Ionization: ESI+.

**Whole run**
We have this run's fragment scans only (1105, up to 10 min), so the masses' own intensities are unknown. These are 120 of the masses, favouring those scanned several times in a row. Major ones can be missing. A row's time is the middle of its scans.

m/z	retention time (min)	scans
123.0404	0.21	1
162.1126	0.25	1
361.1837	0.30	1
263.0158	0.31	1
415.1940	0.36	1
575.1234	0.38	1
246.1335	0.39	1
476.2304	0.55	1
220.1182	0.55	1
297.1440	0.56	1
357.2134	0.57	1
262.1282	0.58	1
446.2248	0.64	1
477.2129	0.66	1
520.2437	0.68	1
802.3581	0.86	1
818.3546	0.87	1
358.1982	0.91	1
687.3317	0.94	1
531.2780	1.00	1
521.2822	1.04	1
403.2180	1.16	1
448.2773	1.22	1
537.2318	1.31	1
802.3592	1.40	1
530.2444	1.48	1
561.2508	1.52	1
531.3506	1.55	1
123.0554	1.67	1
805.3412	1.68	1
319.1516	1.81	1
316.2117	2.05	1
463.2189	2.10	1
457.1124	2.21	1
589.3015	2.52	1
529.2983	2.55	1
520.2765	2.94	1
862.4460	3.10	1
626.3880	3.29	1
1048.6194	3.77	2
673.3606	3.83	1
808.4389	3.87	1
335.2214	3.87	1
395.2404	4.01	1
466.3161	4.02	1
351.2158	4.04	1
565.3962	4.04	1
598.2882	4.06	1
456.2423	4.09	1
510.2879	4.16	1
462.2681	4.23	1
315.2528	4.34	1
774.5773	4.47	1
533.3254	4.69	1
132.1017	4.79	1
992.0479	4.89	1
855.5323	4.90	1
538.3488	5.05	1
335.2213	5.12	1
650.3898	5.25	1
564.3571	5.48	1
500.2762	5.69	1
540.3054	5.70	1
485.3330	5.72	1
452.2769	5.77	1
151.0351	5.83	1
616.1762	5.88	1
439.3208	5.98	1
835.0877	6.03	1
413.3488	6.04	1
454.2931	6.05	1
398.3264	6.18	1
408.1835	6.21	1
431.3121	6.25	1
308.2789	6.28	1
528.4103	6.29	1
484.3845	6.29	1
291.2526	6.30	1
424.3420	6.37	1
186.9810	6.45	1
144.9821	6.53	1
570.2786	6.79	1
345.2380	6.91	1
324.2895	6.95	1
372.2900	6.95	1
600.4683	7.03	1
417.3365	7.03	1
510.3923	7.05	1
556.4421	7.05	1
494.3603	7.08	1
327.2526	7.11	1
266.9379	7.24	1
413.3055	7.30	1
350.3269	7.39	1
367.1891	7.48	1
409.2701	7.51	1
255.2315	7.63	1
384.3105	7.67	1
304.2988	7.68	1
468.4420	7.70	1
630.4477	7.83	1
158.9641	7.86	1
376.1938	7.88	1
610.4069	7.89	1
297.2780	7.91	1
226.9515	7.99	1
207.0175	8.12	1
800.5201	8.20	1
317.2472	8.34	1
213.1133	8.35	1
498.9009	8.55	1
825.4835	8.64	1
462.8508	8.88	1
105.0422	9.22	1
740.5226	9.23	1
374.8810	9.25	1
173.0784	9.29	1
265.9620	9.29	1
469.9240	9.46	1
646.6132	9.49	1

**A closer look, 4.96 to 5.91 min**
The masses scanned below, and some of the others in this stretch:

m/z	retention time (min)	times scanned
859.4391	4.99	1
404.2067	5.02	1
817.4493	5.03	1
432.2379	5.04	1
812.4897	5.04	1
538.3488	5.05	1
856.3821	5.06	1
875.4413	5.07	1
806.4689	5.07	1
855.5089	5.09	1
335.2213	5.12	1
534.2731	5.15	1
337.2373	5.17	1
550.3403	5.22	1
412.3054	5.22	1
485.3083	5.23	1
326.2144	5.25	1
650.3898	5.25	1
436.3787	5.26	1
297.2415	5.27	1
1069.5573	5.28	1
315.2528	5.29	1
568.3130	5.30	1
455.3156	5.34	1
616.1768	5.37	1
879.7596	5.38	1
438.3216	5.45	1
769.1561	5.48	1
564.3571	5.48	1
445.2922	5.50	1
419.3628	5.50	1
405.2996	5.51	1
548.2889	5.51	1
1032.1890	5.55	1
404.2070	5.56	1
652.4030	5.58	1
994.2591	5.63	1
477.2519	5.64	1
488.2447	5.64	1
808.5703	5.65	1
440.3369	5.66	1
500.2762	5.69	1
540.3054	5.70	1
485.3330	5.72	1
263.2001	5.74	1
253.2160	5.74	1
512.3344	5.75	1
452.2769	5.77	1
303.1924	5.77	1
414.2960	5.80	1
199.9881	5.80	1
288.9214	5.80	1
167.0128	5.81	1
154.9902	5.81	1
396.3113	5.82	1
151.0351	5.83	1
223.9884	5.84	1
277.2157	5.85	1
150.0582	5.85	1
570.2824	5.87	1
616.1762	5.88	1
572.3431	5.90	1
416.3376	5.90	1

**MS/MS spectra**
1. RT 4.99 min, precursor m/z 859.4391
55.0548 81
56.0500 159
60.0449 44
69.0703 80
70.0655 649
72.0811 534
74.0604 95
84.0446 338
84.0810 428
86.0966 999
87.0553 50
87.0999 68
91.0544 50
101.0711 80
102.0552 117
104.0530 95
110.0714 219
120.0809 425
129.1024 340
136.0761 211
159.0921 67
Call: Small ions: 159.0921 C10H11N2+, 136.0761 C8H10NO+, 129.1024 C6H13N2O+, 120.0809 C8H10N+, 110.0714 C5H8N3+, 102.0552 C4H8NO2+, 101.0711 C4H9N2O+, 91.0544 C7H7+, 86.0966 C5H12N+, 84.0810 C5H10N+, 84.0446 C4H6NO+, 74.0604 C3H8NO+, 72.0811 C4H10N+, 70.0655 C4H8N+, 69.0703 C5H9+, 56.0500 C3H6N+, 55.0548 C4H7+.

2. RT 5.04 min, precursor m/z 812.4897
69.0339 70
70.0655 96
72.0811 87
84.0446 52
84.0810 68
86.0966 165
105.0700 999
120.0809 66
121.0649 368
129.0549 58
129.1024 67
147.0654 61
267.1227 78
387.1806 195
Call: Small ions: 147.0654 C6H11O4+, 129.1024 C6H13N2O+, 129.0549 C6H9O3+, 121.0649 C8H9O+, 120.0809 C8H10N+, 105.0700 C8H9+, 86.0966 C5H12N+, 84.0810 C5H10N+, 84.0446 C4H6NO+, 72.0811 C4H10N+, 70.0655 C4H8N+, 69.0339 C4H5O+.

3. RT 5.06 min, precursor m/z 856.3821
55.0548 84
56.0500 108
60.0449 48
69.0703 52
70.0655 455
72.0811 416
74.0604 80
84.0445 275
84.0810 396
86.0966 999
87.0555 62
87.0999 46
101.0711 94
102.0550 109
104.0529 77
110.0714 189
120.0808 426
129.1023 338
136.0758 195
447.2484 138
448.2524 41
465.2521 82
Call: Small ions: 136.0758 C8H10NO+, 129.1023 C6H13N2O+, 120.0808 C8H10N+, 110.0714 C5H8N3+, 102.0550 C4H8NO2+, 101.0711 C4H9N2O+, 87.0555 C3H7N2O+, 86.0966 C5H12N+, 84.0810 C5H10N+, 84.0445 C4H6NO+, 74.0604 C3H8NO+, 72.0811 C4H10N+, 70.0655 C4H8N+, 69.0703 C5H9+, 56.0500 C3H6N+, 55.0548 C4H7+.

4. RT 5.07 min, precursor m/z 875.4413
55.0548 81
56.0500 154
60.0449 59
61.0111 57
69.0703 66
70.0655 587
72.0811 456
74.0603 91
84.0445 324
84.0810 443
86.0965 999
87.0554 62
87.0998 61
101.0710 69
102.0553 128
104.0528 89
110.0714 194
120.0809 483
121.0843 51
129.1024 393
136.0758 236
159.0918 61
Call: Small ions: 159.0918 C10H11N2+, 136.0758 C8H10NO+, 129.1024 C6H13N2O+, 120.0809 C8H10N+, 110.0714 C5H8N3+, 102.0553 C4H8NO2+, 101.0710 C4H9N2O+, 87.0554 C3H7N2O+, 86.0965 C5H12N+, 84.0810 C5H10N+, 84.0445 C4H6NO+, 74.0603 C3H8NO+, 72.0811 C4H10N+, 70.0655 C4H8N+, 69.0703 C5H9+, 60.0449 C2H6NO+, 56.0500 C3H6N+, 55.0548 C4H7+.

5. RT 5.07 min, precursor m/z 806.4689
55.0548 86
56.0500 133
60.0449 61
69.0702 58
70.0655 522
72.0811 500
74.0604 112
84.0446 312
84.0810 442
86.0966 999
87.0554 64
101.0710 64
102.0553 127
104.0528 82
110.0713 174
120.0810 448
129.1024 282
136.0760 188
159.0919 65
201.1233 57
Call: Small ions: 159.0919 C10H11N2+, 136.0760 C8H10NO+, 129.1024 C6H13N2O+, 120.0810 C8H10N+, 110.0713 C5H8N3+, 102.0553 C4H8NO2+, 101.0710 C4H9N2O+, 87.0554 C3H7N2O+, 86.0966 C5H12N+, 84.0810 C5H10N+, 84.0446 C4H6NO+, 74.0604 C3H8NO+, 72.0811 C4H10N+, 70.0655 C4H8N+, 69.0702 C5H9+, 60.0449 C2H6NO+, 56.0500 C3H6N+, 55.0548 C4H7+.

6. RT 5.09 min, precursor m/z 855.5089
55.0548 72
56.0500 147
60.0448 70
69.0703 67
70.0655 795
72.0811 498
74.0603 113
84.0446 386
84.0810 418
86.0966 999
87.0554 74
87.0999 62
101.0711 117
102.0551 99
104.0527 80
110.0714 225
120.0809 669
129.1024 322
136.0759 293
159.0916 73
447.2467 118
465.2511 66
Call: Small ions: 159.0916 C10H11N2+, 136.0759 C8H10NO+, 129.1024 C6H13N2O+, 120.0809 C8H10N+, 110.0714 C5H8N3+, 102.0551 C4H8NO2+, 101.0711 C4H9N2O+, 87.0554 C3H7N2O+, 86.0966 C5H12N+, 84.0810 C5H10N+, 84.0446 C4H6NO+, 74.0603 C3H8NO+, 72.0811 C4H10N+, 70.0655 C4H8N+, 69.0703 C5H9+, 60.0448 C2H6NO+, 56.0500 C3H6N+, 55.0548 C4H7+.

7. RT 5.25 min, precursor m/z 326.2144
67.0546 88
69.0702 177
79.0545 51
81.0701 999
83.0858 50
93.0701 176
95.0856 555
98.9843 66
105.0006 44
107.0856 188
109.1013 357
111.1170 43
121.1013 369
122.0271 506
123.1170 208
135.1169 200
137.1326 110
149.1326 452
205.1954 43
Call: [M+H]+ of C18H31NO2S, probably S-farnesylcysteine, CC(C)=CCCC(C)=CCCC(C)=CCSCC(N)C(=O)O. Likely class: Prenol lipids.
Peak formulas, by exact mass:
  67.0546 C5H7+
  69.0702 C5H9+
  79.0545 C6H7+
  81.0701 C6H9+
  83.0858 C6H11+
  93.0701 C7H9+
  95.0856 C7H11+
  105.0006 C3H5O2S+
  107.0856 C8H11+
  109.1013 C8H13+
  111.1170 C8H15+
  121.1013 C9H13+
  122.0271 C3H8NO2S+
  123.1170 C9H15+
  135.1169 C10H15+
  137.1326 C10H17+
  149.1326 C11H17+
  205.1954 C15H25+
Candidates for C18H31NO2S [M+H]+, with the chance of each:
  S-farnesylcysteine, CC(C)=CCCC(C)=CCCC(C)=CCSCC(N)C(=O)O, p=70%
  CC(C)=CCCC(C)=CCCC(C)=CCNC(CS)C(=O)O, p=8%
  none of these, p=22%

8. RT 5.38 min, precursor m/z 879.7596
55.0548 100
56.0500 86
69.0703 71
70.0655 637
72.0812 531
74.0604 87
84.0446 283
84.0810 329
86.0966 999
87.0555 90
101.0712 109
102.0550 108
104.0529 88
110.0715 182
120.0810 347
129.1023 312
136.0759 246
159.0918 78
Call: Small ions: 159.0918 C10H11N2+, 136.0759 C8H10NO+, 129.1023 C6H13N2O+, 120.0810 C8H10N+, 110.0715 C5H8N3+, 102.0550 C4H8NO2+, 101.0712 C4H9N2O+, 87.0555 C3H7N2O+, 86.0966 C5H12N+, 84.0810 C5H10N+, 84.0446 C4H6NO+, 74.0604 C3H8NO+, 72.0812 C4H10N+, 70.0655 C4H8N+, 69.0703 C5H9+, 56.0500 C3H6N+, 55.0548 C4H7+.

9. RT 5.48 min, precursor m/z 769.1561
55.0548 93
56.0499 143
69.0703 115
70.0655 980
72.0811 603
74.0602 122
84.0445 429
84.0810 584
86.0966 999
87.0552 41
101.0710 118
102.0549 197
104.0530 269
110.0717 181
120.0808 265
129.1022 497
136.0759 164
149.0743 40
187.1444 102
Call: Small ions: 136.0759 C8H10NO+, 129.1022 C6H13N2O+, 120.0808 C8H10N+, 102.0549 C4H8NO2+, 101.0710 C4H9N2O+, 86.0966 C5H12N+, 84.0810 C5H10N+, 84.0445 C4H6NO+, 74.0602 C3H8NO+, 72.0811 C4H10N+, 70.0655 C4H8N+, 69.0703 C5H9+, 56.0499 C3H6N+, 55.0548 C4H7+.

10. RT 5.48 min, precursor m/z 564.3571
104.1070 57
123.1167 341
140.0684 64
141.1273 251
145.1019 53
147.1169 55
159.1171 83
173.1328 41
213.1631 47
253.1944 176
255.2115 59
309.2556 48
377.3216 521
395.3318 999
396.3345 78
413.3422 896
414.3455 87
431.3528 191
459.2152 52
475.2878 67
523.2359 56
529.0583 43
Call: Likely formula C28H50O8S ([M+NH4]+, ion C28H54NO8S+).

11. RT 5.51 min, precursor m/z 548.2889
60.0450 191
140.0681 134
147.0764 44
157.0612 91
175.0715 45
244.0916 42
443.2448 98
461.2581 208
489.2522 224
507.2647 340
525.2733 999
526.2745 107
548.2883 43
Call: Small ions: 157.0612 C6H9N2O3+, 60.0450 C2H6NO+.

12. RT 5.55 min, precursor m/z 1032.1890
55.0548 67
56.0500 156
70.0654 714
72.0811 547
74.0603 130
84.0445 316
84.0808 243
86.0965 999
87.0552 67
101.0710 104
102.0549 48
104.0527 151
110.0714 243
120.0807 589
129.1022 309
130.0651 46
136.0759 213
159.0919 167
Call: Small ions: 159.0919 C10H11N2+, 136.0759 C8H10NO+, 129.1022 C6H13N2O+, 120.0807 C8H10N+, 110.0714 C5H8N3+, 101.0710 C4H9N2O+, 87.0552 C3H7N2O+, 86.0965 C5H12N+, 84.0808 C5H10N+, 84.0445 C4H6NO+, 74.0603 C3H8NO+, 72.0811 C4H10N+, 70.0654 C4H8N+, 56.0500 C3H6N+, 55.0548 C4H7+.

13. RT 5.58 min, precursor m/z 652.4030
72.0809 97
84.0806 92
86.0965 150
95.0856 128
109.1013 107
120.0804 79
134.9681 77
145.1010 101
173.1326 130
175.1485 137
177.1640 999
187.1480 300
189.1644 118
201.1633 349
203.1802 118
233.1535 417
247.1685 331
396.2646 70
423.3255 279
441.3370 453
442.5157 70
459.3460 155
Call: Likely formula C35H54O10 ([M+NH4]+, ion C35H58NO10+). This scan alone may not settle the call.
Peak formulas, by exact mass:
  95.0856 C7H11+
  109.1013 C8H13+
  145.1010 C11H13+
  173.1326 C13H17+
  175.1485 C13H19+
  177.1640 C13H21+
  187.1480 C14H19+
  189.1644 C14H21+
  201.1633 C15H21+
  203.1802 C15H23+
  233.1535 C15H21O2+
  247.1685 C16H23O2+
  423.3255 C29H43O2+
  441.3370 C29H45O3+
  459.3460 C29H47O4+

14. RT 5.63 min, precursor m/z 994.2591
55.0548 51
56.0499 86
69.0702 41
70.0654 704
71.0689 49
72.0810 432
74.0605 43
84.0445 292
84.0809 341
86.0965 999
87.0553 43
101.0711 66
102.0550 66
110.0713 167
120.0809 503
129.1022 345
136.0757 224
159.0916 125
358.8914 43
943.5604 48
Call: Small ions: 159.0916 C10H11N2+, 136.0757 C8H10NO+, 120.0809 C8H10N+, 110.0713 C5H8N3+, 102.0550 C4H8NO2+, 101.0711 C4H9N2O+, 86.0965 C5H12N+, 84.0809 C5H10N+, 84.0445 C4H6NO+, 72.0810 C4H10N+, 70.0654 C4H8N+, 56.0499 C3H6N+, 55.0548 C4H7+.

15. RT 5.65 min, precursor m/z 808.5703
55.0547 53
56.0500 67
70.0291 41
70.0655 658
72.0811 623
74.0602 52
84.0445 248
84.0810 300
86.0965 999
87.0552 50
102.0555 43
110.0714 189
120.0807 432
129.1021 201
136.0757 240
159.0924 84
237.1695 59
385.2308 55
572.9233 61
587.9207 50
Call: Small ions: 159.0924 C10H11N2+, 136.0757 C8H10NO+, 120.0807 C8H10N+, 110.0714 C5H8N3+, 86.0965 C5H12N+, 84.0810 C5H10N+, 84.0445 C4H6NO+, 74.0602 C3H8NO+, 72.0811 C4H10N+, 70.0655 C4H8N+, 56.0500 C3H6N+, 55.0547 C4H7+.

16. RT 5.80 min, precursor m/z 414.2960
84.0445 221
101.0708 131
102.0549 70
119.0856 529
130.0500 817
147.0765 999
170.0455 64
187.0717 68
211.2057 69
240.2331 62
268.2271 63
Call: Likely formula C21H39N3O5 ([M+H]+, ion C21H40N3O5+). Likely class: Carboxylic acids and derivatives.
Peak formulas, by exact mass:
  84.0445 C4H6NO+
  101.0708 C4H9N2O+
  102.0549 C4H8NO2+
  119.0856 C9H11+
  130.0500 C5H8NO3+
  147.0765 C5H11N2O3+
  170.0455 C7H8NO4+
  187.0717 C7H11N2O4+
  211.2057 C14H27O+
  240.2331 C15H30NO+
  268.2271 C16H30NO2+
Candidates for C21H39N3O5 [M+H]+, with the chance of each:
  CCCCCCCCCCCCCC(=O)NC(CCC(N)=O)C(=O)NCC(=O)O (in silico), p=9%
  CCCCCCCCCCCCCC(=O)NCC(=O)NC(CCC(N)=O)C(=O)O (in silico), p=8%
  none of these, p=83%

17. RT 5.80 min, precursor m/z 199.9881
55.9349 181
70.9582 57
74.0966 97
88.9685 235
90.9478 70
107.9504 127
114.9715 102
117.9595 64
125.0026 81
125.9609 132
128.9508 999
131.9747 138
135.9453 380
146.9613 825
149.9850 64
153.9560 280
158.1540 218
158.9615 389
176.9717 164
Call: Likely inorganic or metal-containing ion.

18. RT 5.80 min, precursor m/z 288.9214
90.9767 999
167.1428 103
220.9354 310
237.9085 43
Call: Likely inorganic or metal-containing ion.

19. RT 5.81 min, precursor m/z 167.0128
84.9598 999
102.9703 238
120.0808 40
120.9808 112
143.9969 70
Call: Likely inorganic or metal-containing ion.

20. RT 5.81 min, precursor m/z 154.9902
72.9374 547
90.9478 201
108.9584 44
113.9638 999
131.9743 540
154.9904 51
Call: Likely inorganic or metal-containing ion.

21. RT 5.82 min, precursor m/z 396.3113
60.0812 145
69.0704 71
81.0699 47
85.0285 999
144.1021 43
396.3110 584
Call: Composition C23H42NO4+; not identified further. Likely class: Fatty Acyls.
Peak formulas, by exact mass:
  60.0812 C3H10N+
  69.0704 C5H9+
  81.0699 C6H9+
  85.0285 C4H5O2+
  144.1021 C7H14NO2+
  396.3110 precursor

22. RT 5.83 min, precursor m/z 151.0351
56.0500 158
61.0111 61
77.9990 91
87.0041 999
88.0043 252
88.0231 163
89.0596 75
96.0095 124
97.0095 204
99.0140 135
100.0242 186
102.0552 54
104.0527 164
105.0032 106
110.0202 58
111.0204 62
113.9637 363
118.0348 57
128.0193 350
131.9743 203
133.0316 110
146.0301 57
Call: Likely magnesium adduct ion: MgC5H7N2O2+.

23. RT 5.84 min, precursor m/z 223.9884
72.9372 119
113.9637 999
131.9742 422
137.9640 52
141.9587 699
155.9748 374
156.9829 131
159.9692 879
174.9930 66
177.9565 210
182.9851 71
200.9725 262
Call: Likely inorganic or metal-containing ion.

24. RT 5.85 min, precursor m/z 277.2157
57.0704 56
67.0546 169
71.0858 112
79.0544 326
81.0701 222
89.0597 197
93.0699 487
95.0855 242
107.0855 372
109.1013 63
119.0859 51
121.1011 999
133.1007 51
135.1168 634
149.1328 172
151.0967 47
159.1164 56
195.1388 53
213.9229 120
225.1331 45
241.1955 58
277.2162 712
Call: Composition C18H29O2+; not identified further.
Peak formulas, by exact mass:
  57.0704 C4H9+
  67.0546 C5H7+
  71.0858 C5H11+
  79.0544 C6H7+
  81.0701 C6H9+
  93.0699 C7H9+
  95.0855 C7H11+
  107.0855 C8H11+
  109.1013 C8H13+
  119.0859 C9H11+
  121.1011 C9H13+
  133.1007 C10H13+
  135.1168 C10H15+
  149.1328 C11H17+
  159.1164 C12H15+
  195.1388 C12H19O2+
  241.1955 C18H25+
  277.2162 precursor

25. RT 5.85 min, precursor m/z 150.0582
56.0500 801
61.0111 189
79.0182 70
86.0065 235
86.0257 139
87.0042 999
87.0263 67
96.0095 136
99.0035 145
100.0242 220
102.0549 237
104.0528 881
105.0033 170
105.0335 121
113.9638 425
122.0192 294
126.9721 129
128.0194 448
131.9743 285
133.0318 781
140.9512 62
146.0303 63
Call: Best structure, with high confidence: Methionine, CSCCC(N)C(=O)O (C5H11NO2S, [M+H]+).

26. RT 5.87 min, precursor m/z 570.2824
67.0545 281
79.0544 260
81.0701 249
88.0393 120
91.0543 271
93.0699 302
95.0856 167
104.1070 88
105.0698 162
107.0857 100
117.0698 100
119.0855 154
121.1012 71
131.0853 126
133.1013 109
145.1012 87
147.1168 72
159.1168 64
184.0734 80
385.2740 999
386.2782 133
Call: [M+H]+ of C28H44NO9P. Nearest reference: LPS 22:6; the fit is partial.
Peak formulas, by exact mass:
  91.0543 C7H7+
  93.0699 C7H9+
  95.0856 C7H11+
  105.0698 C8H9+
  107.0857 C8H11+
  117.0698 C9H9+
  119.0855 C9H11+
  121.1012 C9H13+
  131.0853 C10H11+
  133.1013 C10H13+
  145.1012 C11H13+
  147.1168 C11H15+
  159.1168 C12H15+
  385.2740 C25H37O3+

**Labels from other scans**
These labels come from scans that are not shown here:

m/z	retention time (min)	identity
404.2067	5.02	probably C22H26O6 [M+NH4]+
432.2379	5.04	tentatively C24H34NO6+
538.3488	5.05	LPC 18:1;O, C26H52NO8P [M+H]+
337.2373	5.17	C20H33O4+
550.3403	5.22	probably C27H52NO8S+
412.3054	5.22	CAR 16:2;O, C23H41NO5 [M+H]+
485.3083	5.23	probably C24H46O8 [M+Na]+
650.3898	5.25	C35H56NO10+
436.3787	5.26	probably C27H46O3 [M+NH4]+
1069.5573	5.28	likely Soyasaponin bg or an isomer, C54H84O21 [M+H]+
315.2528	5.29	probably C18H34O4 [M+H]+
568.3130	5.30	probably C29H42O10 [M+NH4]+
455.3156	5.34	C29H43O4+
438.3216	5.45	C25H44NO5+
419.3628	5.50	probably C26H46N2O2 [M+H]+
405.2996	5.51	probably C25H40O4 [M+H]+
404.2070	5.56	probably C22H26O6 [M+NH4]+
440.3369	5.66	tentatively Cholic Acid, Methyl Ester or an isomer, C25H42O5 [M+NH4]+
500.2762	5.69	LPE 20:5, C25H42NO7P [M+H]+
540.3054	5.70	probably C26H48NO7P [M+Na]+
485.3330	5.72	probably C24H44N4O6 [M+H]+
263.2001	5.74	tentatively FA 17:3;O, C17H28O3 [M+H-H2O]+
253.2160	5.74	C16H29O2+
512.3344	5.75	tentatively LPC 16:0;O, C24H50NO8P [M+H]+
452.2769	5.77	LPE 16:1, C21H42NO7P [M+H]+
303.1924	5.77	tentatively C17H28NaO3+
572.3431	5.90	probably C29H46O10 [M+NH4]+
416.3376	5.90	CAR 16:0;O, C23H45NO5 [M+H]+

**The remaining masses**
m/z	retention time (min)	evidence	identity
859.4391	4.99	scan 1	unknown
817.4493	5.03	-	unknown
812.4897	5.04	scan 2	unknown
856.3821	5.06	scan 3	unknown
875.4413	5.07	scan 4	unknown
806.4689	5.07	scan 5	unknown
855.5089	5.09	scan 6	unknown
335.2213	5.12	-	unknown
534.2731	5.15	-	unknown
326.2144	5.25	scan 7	likely S-farnesylcysteine, C18H31NO2S [M+H]+
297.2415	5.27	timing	probably [M+H-H2O]+ of the molecule that gives 315.2528 (C18H34O4)
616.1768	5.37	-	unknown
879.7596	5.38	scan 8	unknown
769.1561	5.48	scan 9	unknown
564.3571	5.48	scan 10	probably C28H50O8S [M+NH4]+
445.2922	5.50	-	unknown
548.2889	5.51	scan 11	unknown
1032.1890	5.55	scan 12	unknown
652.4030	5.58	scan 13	probably C35H54O10 [M+NH4]+
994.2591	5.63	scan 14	unknown
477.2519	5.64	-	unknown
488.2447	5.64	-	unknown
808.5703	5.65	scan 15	unknown
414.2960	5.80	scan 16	probably C21H39N3O5 [M+H]+
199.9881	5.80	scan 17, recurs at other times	probably an inorganic or metal-containing ion (perhaps background, or a peak's tail)
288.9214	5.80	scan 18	probably an inorganic or metal-containing ion
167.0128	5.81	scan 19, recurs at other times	probably an inorganic or metal-containing ion (perhaps background, or a peak's tail)
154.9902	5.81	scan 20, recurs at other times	probably an inorganic or metal-containing ion (perhaps background, or a peak's tail)
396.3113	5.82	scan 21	C23H42NO4+
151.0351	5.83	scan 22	probably a magnesium adduct ion
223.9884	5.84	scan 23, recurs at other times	probably an inorganic or metal-containing ion (perhaps background, or a peak's tail)
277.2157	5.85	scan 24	C18H29O2+
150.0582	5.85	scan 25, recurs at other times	likely Methionine, C5H11NO2S [M+H]+ (perhaps background, or a peak's tail)
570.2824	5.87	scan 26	tentatively LPS 22:6 or an isomer, C28H44NO9P [M+H]+
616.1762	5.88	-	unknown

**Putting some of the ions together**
- At 5.29 min, 2 masses probably come from one molecule, C18H34O4: 315.2528 [M+H]+ and 297.2415 [M+H-H2O]+.